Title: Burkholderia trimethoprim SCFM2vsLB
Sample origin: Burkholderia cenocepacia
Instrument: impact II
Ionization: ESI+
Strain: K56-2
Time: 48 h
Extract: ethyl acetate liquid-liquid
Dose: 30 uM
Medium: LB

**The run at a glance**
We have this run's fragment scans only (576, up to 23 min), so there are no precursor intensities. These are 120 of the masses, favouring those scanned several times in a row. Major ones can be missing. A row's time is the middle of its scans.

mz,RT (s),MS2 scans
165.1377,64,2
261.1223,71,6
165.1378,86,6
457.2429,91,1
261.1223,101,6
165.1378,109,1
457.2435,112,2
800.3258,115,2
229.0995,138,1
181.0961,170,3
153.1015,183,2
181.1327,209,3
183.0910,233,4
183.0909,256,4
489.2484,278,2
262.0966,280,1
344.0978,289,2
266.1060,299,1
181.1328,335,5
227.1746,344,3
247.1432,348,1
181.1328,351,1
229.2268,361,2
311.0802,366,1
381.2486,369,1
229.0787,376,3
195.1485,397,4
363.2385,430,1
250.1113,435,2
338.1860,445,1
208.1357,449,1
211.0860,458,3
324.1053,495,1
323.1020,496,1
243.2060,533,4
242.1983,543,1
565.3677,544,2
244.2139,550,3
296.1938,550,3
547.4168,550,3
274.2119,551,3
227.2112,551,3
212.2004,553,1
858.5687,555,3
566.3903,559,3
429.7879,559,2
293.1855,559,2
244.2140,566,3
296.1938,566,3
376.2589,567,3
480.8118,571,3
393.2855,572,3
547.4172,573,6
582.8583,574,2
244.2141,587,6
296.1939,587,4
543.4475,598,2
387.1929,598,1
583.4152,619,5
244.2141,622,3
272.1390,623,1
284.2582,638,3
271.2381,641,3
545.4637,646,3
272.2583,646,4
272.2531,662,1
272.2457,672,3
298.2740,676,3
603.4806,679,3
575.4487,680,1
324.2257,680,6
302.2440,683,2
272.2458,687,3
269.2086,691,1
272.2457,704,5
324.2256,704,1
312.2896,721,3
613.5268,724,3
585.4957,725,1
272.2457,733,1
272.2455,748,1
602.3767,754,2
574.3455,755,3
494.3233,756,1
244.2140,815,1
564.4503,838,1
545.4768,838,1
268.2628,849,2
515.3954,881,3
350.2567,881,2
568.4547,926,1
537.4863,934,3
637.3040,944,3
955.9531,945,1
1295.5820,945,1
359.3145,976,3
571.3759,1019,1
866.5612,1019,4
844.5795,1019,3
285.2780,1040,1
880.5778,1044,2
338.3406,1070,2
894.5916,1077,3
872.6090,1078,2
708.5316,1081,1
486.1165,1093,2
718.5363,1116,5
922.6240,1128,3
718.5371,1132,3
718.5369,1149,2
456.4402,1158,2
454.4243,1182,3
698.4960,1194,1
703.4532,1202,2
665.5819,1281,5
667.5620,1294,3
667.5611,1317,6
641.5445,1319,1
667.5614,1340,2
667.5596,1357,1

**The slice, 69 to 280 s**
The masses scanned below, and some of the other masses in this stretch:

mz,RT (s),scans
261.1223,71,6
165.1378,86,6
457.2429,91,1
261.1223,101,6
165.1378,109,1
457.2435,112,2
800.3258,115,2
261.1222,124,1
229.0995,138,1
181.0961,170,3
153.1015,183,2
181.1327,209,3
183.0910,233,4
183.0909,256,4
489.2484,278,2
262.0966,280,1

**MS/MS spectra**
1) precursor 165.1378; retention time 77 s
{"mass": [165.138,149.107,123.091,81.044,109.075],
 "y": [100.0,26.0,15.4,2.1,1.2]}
Ion C10H17N2+, likely [M+H]+ of C10H16N2; structure open.
Possible structures for C10H16N2 [M+H]+ (probability): CC(C)c1cnc2n1CCCC2, p=0.07; 3-propan-2-yl-4,5,6,7-tetrahydro-1H-indazole, CC(C)c1n[nH]c2c1CCCC2, p=0.05; 2,5-Diisopropyl-pyrazine, CC(C)c1cnc(C(C)C)cn1, p=0.03; not listed, p=0.85
Peak formulas, by exact mass: 81.044 = C4H5N2+ (C6H12 lost); 109.075 = C6H9N2+ (C4H8 lost); 123.091 = C7H11N2+ (C3H6 lost); 149.107 = C9H13N2+ (CH4 lost); 165.138 = C10H17N2+ precursor

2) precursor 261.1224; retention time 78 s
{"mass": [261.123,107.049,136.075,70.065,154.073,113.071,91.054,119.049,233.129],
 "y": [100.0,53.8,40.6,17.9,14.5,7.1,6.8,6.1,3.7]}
C14H16N2O3, seen as [M+H]+. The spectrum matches cyclo(tyrosyl-prolyl), O=C1C(Cc2ccc(O)cc2)N=C(O)C2CCCN12 (MSI level 2). (Organic acids and derivatives / Carboxylic acids and derivatives).
Peak formulas, by exact mass: 70.065 = C4H8N+ pyrrolinium (proline/pyrrolidine immonium); 91.054 = C7H7+ benzyl/tropylium; 107.049 = C7H7O+ hydroxybenzyl; 113.071 = C5H9N2O+; 119.049 = C8H7O+; 136.075 = C8H10NO+ tyrosine immonium; 233.129 = C13H17N2O2+ (CO lost); 261.123 = C14H17N2O3+ precursor

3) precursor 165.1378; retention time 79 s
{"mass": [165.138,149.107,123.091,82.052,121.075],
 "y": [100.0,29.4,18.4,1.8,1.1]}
Ion C10H17N2+, likely [M+H]+ of C10H16N2; structure open.
Peak formulas, by exact mass: 123.091 = C7H11N2+ (C3H6 lost); 149.107 = C9H13N2+ (CH4 lost); 165.138 = C10H17N2+ precursor

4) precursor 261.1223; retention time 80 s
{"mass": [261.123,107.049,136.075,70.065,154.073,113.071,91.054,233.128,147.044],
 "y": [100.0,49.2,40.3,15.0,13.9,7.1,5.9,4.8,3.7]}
Putatively cyclo(tyrosyl-prolyl) (C14H16N2O3, [M+H]+): O=C1C(Cc2ccc(O)cc2)N=C(O)C2CCCN12. (Organic acids and derivatives > Carboxylic acids and derivatives).
Peak formulas, by exact mass: 70.065 = C4H8N+ pyrrolinium (proline/pyrrolidine immonium); 91.054 = C7H7+ benzyl/tropylium; 107.049 = C7H7O+ hydroxybenzyl; 113.071 = C5H9N2O+; 136.075 = C8H10NO+ tyrosine immonium; 147.044 = C9H7O2+; 233.128 = C13H17N2O2+ (CO lost); 261.123 = C14H17N2O3+ precursor

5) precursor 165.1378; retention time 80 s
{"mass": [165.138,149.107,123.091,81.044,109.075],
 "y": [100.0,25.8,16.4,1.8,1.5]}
Ion C10H17N2+, likely [M+H]+ of C10H16N2; structure open.
Possible structures for C10H16N2 [M+H]+ (probability): CC(C)c1cnc2n1CCCC2, p=0.07; 3-propan-2-yl-4,5,6,7-tetrahydro-1H-indazole, CC(C)c1n[nH]c2c1CCCC2, p=0.05; 2,5-Diisopropyl-pyrazine, CC(C)c1cnc(C(C)C)cn1, p=0.03; not listed, p=0.85
Peak formulas, by exact mass: 81.044 = C4H5N2+ (C6H12 lost); 109.075 = C6H9N2+ (C4H8 lost); 123.091 = C7H11N2+ (C3H6 lost); 149.107 = C9H13N2+ (CH4 lost); 165.138 = C10H17N2+ precursor

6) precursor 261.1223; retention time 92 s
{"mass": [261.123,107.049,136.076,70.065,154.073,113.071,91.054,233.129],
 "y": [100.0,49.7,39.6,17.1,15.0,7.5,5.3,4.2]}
Tentative: cyclo(tyrosyl-prolyl) (C14H16N2O3, [M+H]+), O=C1C(Cc2ccc(O)cc2)N=C(O)C2CCCN12, or a close isomer. Class: Carboxylic acids and derivatives.
Peak formulas, by exact mass: 70.065 = C4H8N+; 91.054 = C7H7+; 107.049 = C7H7O+; 113.071 = C5H9N2O+; 136.076 = C8H10NO+; 233.129 = C13H17N2O2+ (CO lost); 261.123 = C14H17N2O3+ precursor

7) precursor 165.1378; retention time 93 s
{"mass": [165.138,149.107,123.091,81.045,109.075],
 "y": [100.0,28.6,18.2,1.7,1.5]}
Ion C10H17N2+, likely [M+H]+ of C10H16N2; structure open.
Possible structures for C10H16N2 [M+H]+ (probability): CC(C)c1cnc2n1CCCC2, p=0.07; 3-propan-2-yl-4,5,6,7-tetrahydro-1H-indazole, CC(C)c1n[nH]c2c1CCCC2, p=0.05; 2,5-Diisopropyl-pyrazine, CC(C)c1cnc(C(C)C)cn1, p=0.03; not listed, p=0.85
Peak formulas, by exact mass: 81.045 = C4H5N2+ (C6H12 lost); 109.075 = C6H9N2+ (C4H8 lost); 123.091 = C7H11N2+ (C3H6 lost); 149.107 = C9H13N2+ (CH4 lost); 165.138 = C10H17N2+ precursor

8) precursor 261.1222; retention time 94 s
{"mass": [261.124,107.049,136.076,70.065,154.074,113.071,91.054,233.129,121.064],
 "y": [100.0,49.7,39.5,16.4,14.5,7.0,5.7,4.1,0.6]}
Tentative: cyclo(tyrosyl-prolyl) (C14H16N2O3, [M+H]+), Oc1ccc(CC2N=C(O)C3CCCN3C2=O)cc1, or a close isomer. (Organic acids and derivatives > Carboxylic acids and derivatives).
Peak formulas, by exact mass: 70.065 = C4H8N+; 91.054 = C7H7+; 107.049 = C7H7O+; 113.071 = C5H9N2O+; 136.076 = C8H10NO+; 233.129 = C13H17N2O2+ (CO lost); 261.124 = C14H17N2O3+ precursor

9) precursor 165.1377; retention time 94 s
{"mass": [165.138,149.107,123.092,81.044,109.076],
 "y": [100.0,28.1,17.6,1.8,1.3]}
Ion C10H17N2+, likely [M+H]+ of C10H16N2; structure open.
Possible structures for C10H16N2 [M+H]+ (probability): CC(C)c1cnc2n1CCCC2, p=0.07; 3-propan-2-yl-4,5,6,7-tetrahydro-1H-indazole, CC(C)c1n[nH]c2c1CCCC2, p=0.05; 2,5-Diisopropyl-pyrazine, CC(C)c1cnc(C(C)C)cn1, p=0.03; not listed, p=0.85
Peak formulas, by exact mass: 81.044 = C4H5N2+ (C6H12 lost); 109.076 = C6H9N2+ (C4H8 lost); 123.092 = C7H11N2+ (C3H6 lost); 149.107 = C9H13N2+ (CH4 lost); 165.138 = C10H17N2+ precursor

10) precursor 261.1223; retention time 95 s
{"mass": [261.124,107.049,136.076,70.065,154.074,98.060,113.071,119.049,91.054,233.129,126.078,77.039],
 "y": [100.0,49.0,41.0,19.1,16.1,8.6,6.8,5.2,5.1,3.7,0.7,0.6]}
[M+H]+, C14H16N2O3, C1CC2C(O)=NC(Cc3ccc(O)cc3)C(=O)N2C1, cyclo(tyrosyl-prolyl) [level 2]. Compound class: Organic acids and derivatives / Carboxylic acids and derivatives.
Peak formulas, by exact mass: 70.065 = C4H8N+ pyrrolinium (proline/pyrrolidine immonium); 91.054 = C7H7+ benzyl/tropylium; 98.060 = C5H8NO+; 107.049 = C7H7O+ hydroxybenzyl; 113.071 = C5H9N2O+; 119.049 = C8H7O+; 136.076 = C8H10NO+ tyrosine immonium; 233.129 = C13H17N2O2+ (CO lost); 261.124 = C14H17N2O3+ precursor

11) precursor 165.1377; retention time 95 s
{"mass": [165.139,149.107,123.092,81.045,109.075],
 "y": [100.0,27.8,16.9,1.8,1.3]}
Ion C10H17N2+, likely [M+H]+ of C10H16N2; structure open.
Possible structures for C10H16N2 [M+H]+ (probability): CC(C)c1cnc2n1CCCC2, p=0.07; 3-propan-2-yl-4,5,6,7-tetrahydro-1H-indazole, CC(C)c1n[nH]c2c1CCCC2, p=0.05; 2,5-Diisopropyl-pyrazine, CC(C)c1cnc(C(C)C)cn1, p=0.03; not listed, p=0.85
Peak formulas, by exact mass: 81.045 = C4H5N2+ (C6H12 lost); 109.075 = C6H9N2+ (C4H8 lost); 123.092 = C7H11N2+ (C3H6 lost); 149.107 = C9H13N2+ (CH4 lost); 165.139 = C10H17N2+ precursor

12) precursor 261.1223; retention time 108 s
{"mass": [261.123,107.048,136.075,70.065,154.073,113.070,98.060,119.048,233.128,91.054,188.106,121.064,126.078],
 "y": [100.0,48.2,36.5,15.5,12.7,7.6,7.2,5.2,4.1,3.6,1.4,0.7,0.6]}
Putatively cyclo(tyrosyl-prolyl) (C14H16N2O3, [M+H]+): O=C1C(Cc2ccc(O)cc2)N=C(O)C2CCCN12. (Organic acids and derivatives / Carboxylic acids and derivatives).
Peak formulas, by exact mass: 70.065 = C4H8N+ pyrrolinium (proline/pyrrolidine immonium); 91.054 = C7H7+ benzyl/tropylium; 98.060 = C5H8NO+; 107.048 = C7H7O+ hydroxybenzyl; 113.070 = C5H9N2O+; 119.048 = C8H7O+; 136.075 = C8H10NO+ tyrosine immonium; 188.106 = C12H14NO+ (C2H3NO2 lost); 233.128 = C13H17N2O2+ (CO lost); 261.123 = C14H17N2O3+ precursor

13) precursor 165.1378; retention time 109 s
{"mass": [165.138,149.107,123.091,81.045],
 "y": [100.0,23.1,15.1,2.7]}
Ion C10H17N2+, likely [M+H]+ of C10H16N2; structure open.
Possible structures for C10H16N2 [M+H]+ (probability): CC(C)c1cnc2n1CCCC2, p=0.07; 3-propan-2-yl-4,5,6,7-tetrahydro-1H-indazole, CC(C)c1n[nH]c2c1CCCC2, p=0.05; 2,5-Diisopropyl-pyrazine, CC(C)c1cnc(C(C)C)cn1, p=0.03; not listed, p=0.85
Peak formulas, by exact mass: 81.045 = C4H5N2+ (C6H12 lost); 123.091 = C7H11N2+ (C3H6 lost); 149.107 = C9H13N2+ (CH4 lost); 165.138 = C10H17N2+ precursor

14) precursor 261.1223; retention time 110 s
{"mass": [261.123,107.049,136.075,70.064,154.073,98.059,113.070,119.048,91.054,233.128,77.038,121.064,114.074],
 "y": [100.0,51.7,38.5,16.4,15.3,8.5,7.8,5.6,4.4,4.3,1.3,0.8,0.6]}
[M+H]+, C14H16N2O3, O=C1C(Cc2ccc(O)cc2)N=C(O)C2CCCN12, cyclo(tyrosyl-prolyl) [level 2]. Compound class: Carboxylic acids and derivatives.
Peak formulas, by exact mass: 70.064 = C4H8N+ pyrrolinium (proline/pyrrolidine immonium); 91.054 = C7H7+ benzyl/tropylium; 98.059 = C5H8NO+; 107.049 = C7H7O+ hydroxybenzyl; 113.070 = C5H9N2O+; 119.048 = C8H7O+; 136.075 = C8H10NO+ tyrosine immonium; 233.128 = C13H17N2O2+ (CO lost); 261.123 = C14H17N2O3+ precursor

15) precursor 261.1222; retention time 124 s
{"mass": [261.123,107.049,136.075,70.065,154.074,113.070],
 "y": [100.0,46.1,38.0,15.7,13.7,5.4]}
[M+H]+ of C14H16N2O3. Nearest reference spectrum cyclo(tyrosyl-prolyl), O=C1C(Cc2ccc(O)cc2)N=C(O)C2CCCN12; the fit is partial, so an isomer is as likely. (Carboxylic acids and derivatives).
Peak formulas, by exact mass: 70.065 = C4H8N+; 107.049 = C7H7O+; 113.070 = C5H9N2O+; 136.075 = C8H10NO+; 261.123 = C14H17N2O3+ precursor

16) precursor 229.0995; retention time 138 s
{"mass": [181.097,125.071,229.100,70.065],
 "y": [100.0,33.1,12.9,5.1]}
Ion C10H17N2O2S+, likely [M+H]+ of C10H16N2O2S; structure open.
Possible structures for C10H16N2O2S [M+H]+ (probability): cyclo(methionylpropyl), CSCCC1NC(=O)C2CCCN2C1=O, p=0.36; not listed, p=0.64
Peak formulas, by exact mass: 70.065 = C4H8N+; 125.071 = C6H9N2O+; 181.097 = C9H13N2O2+ (CH4S lost); 229.100 = C10H17N2O2S+ precursor

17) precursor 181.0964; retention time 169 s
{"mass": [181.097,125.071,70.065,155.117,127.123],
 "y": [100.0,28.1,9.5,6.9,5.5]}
Composition C9H13N2O2+; not identified further.
Peak formulas, by exact mass: 70.065 = C4H8N+; 125.071 = C6H9N2O+ (C3H4O lost); 181.097 = C9H13N2O2+ precursor

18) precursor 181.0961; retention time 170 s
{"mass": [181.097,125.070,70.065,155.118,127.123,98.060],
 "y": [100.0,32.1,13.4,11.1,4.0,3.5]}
Composition C9H13N2O2+; not identified further.
Peak formulas, by exact mass: 70.065 = C4H8N+; 98.060 = C5H8NO+ (C4H5NO lost); 125.070 = C6H9N2O+ (C3H4O lost); 181.097 = C9H13N2O2+ precursor

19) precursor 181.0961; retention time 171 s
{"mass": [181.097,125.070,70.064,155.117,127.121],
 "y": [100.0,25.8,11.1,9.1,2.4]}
Composition C9H13N2O2+; not identified further.
Peak formulas, by exact mass: 70.064 = C4H8N+; 125.070 = C6H9N2O+ (C3H4O lost); 181.097 = C9H13N2O2+ precursor

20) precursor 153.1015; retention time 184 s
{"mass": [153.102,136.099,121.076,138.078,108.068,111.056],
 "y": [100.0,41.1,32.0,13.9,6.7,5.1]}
Ion C8H13N2O+, likely [M+H]+ of C8H12N2O; structure open.
Possible structures for C8H12N2O [M+H]+ (probability): 4-(hydroxylamino)-N,N-dimethylaniline, CN(C)c1ccc(NO)cc1, p=0.21; 3-ethyl-2,5-dimethyl-1-oxidopyrazin-1-ium, CCc1nc(C)c[n+]([O-])c1C, p=0.09; not listed, p=0.70
Peak formulas, by exact mass: 111.056 = C5H7N2O+ (C3H6 lost); 121.076 = C7H9N2+ (CH4O lost); 153.102 = C8H13N2O+ precursor

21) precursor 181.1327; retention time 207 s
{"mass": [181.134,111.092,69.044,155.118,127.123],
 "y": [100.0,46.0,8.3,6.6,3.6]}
Ion C10H17N2O+, likely [M+H]+ of C10H16N2O; structure open. Likely class: Azoles.
Peak formulas, by exact mass: 69.044 = C3H5N2+; 111.092 = C6H11N2+ (C4H6O lost); 127.123 = C7H15N2+ (C3H2O lost); 155.118 = C8H15N2O+ (C2H2 lost); 181.134 = C10H17N2O+ precursor

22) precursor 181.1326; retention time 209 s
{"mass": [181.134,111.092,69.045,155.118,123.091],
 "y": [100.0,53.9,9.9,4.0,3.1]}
Ion C10H17N2O+, likely [M+H]+ of C10H16N2O; structure open. Likely class: Azoles.
Peak formulas, by exact mass: 69.045 = C3H5N2+; 111.092 = C6H11N2+ (C4H6O lost); 123.091 = C7H11N2+ (C3H6O lost); 155.118 = C8H15N2O+ (C2H2 lost); 181.134 = C10H17N2O+ precursor

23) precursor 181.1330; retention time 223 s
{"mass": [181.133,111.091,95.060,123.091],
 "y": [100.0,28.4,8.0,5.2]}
Ion C10H17N2O+, likely [M+H]+ of C10H16N2O; structure open.
Possible structures for C10H16N2O [M+H]+ (probability): 1-[(5-ethyl-4-methylimidazol-1-yl)methyl]cyclopropan-1-ol, CCc1c(C)ncn1CC1(O)CC1, p=0.11; not listed, p=0.89
Peak formulas, by exact mass: 95.060 = C5H7N2+ (C5H10O lost); 111.091 = C6H11N2+ (C4H6O lost); 123.091 = C7H11N2+ (C3H6O lost); 181.133 = C10H17N2O+ precursor

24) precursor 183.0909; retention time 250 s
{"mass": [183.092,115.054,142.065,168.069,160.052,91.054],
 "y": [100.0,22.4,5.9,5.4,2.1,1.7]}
Harman, Cc1nccc2c1[nH]c1ccccc12; C12H10N2, [M+H]+. No standard was run. Likely class: Harmala alkaloids.
Possible structures for C12H10N2 [M+H]+ (probability): Harman, Cc1nccc2c1[nH]c1ccccc12, p=0.90; not listed, p=0.10
Peak formulas, by exact mass: 91.054 = C7H7+ (C5H4N2 lost); 115.054 = C9H7+ (C3H4N2 lost); 142.065 = C10H8N+ (C2H3N lost); 183.092 = C12H11N2+ precursor

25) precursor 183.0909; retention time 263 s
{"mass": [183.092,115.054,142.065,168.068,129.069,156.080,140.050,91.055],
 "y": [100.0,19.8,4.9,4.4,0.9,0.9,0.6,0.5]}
Harman, Cc1nccc2c1[nH]c1ccccc12; C12H10N2, [M+H]+. No standard was run. Likely class: Harmala alkaloids.
Possible structures for C12H10N2 [M+H]+ (probability): Harman, Cc1nccc2c1[nH]c1ccccc12, p=0.92; not listed, p=0.08
Peak formulas, by exact mass: 115.054 = C9H7+ (C3H4N2 lost); 129.069 = C10H9+ (C2H2N2 lost); 142.065 = C10H8N+ (C2H3N lost); 156.080 = C11H10N+ (HCN lost); 183.092 = C12H11N2+ precursor

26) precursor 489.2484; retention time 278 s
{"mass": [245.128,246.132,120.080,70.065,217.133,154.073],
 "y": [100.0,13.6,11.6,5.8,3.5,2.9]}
Composition C28H33N4O4+; not identified further. Likely class: Carboxylic acids and derivatives.
Peak formulas, by exact mass: 70.065 = C4H8N+; 120.080 = C8H10N+; 245.128 = C14H17N2O2+

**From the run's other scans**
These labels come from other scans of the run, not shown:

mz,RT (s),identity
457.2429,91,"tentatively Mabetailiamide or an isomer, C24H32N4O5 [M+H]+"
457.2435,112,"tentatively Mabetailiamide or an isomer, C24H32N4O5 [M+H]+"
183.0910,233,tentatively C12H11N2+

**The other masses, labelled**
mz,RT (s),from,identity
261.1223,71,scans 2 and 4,"putatively cyclo(tyrosyl-prolyl), C14H16N2O3 [M+H]+"
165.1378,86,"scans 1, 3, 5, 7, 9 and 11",probably C10H16N2 [M+H]+
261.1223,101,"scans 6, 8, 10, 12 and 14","putatively cyclo(tyrosyl-prolyl), C14H16N2O3 [M+H]+"
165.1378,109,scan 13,probably C10H16N2 [M+H]+
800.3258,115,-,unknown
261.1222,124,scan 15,"tentatively cyclo(tyrosyl-prolyl) or an isomer, C14H16N2O3 [M+H]+"
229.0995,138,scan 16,probably C10H16N2O2S [M+H]+
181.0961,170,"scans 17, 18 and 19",C9H13N2O2+
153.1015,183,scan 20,probably C8H12N2O [M+H]+
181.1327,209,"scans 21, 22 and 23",probably C10H16N2O [M+H]+
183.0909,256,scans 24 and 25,"Harman, C12H10N2 [M+H]+"
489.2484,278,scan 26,C28H33N4O4+
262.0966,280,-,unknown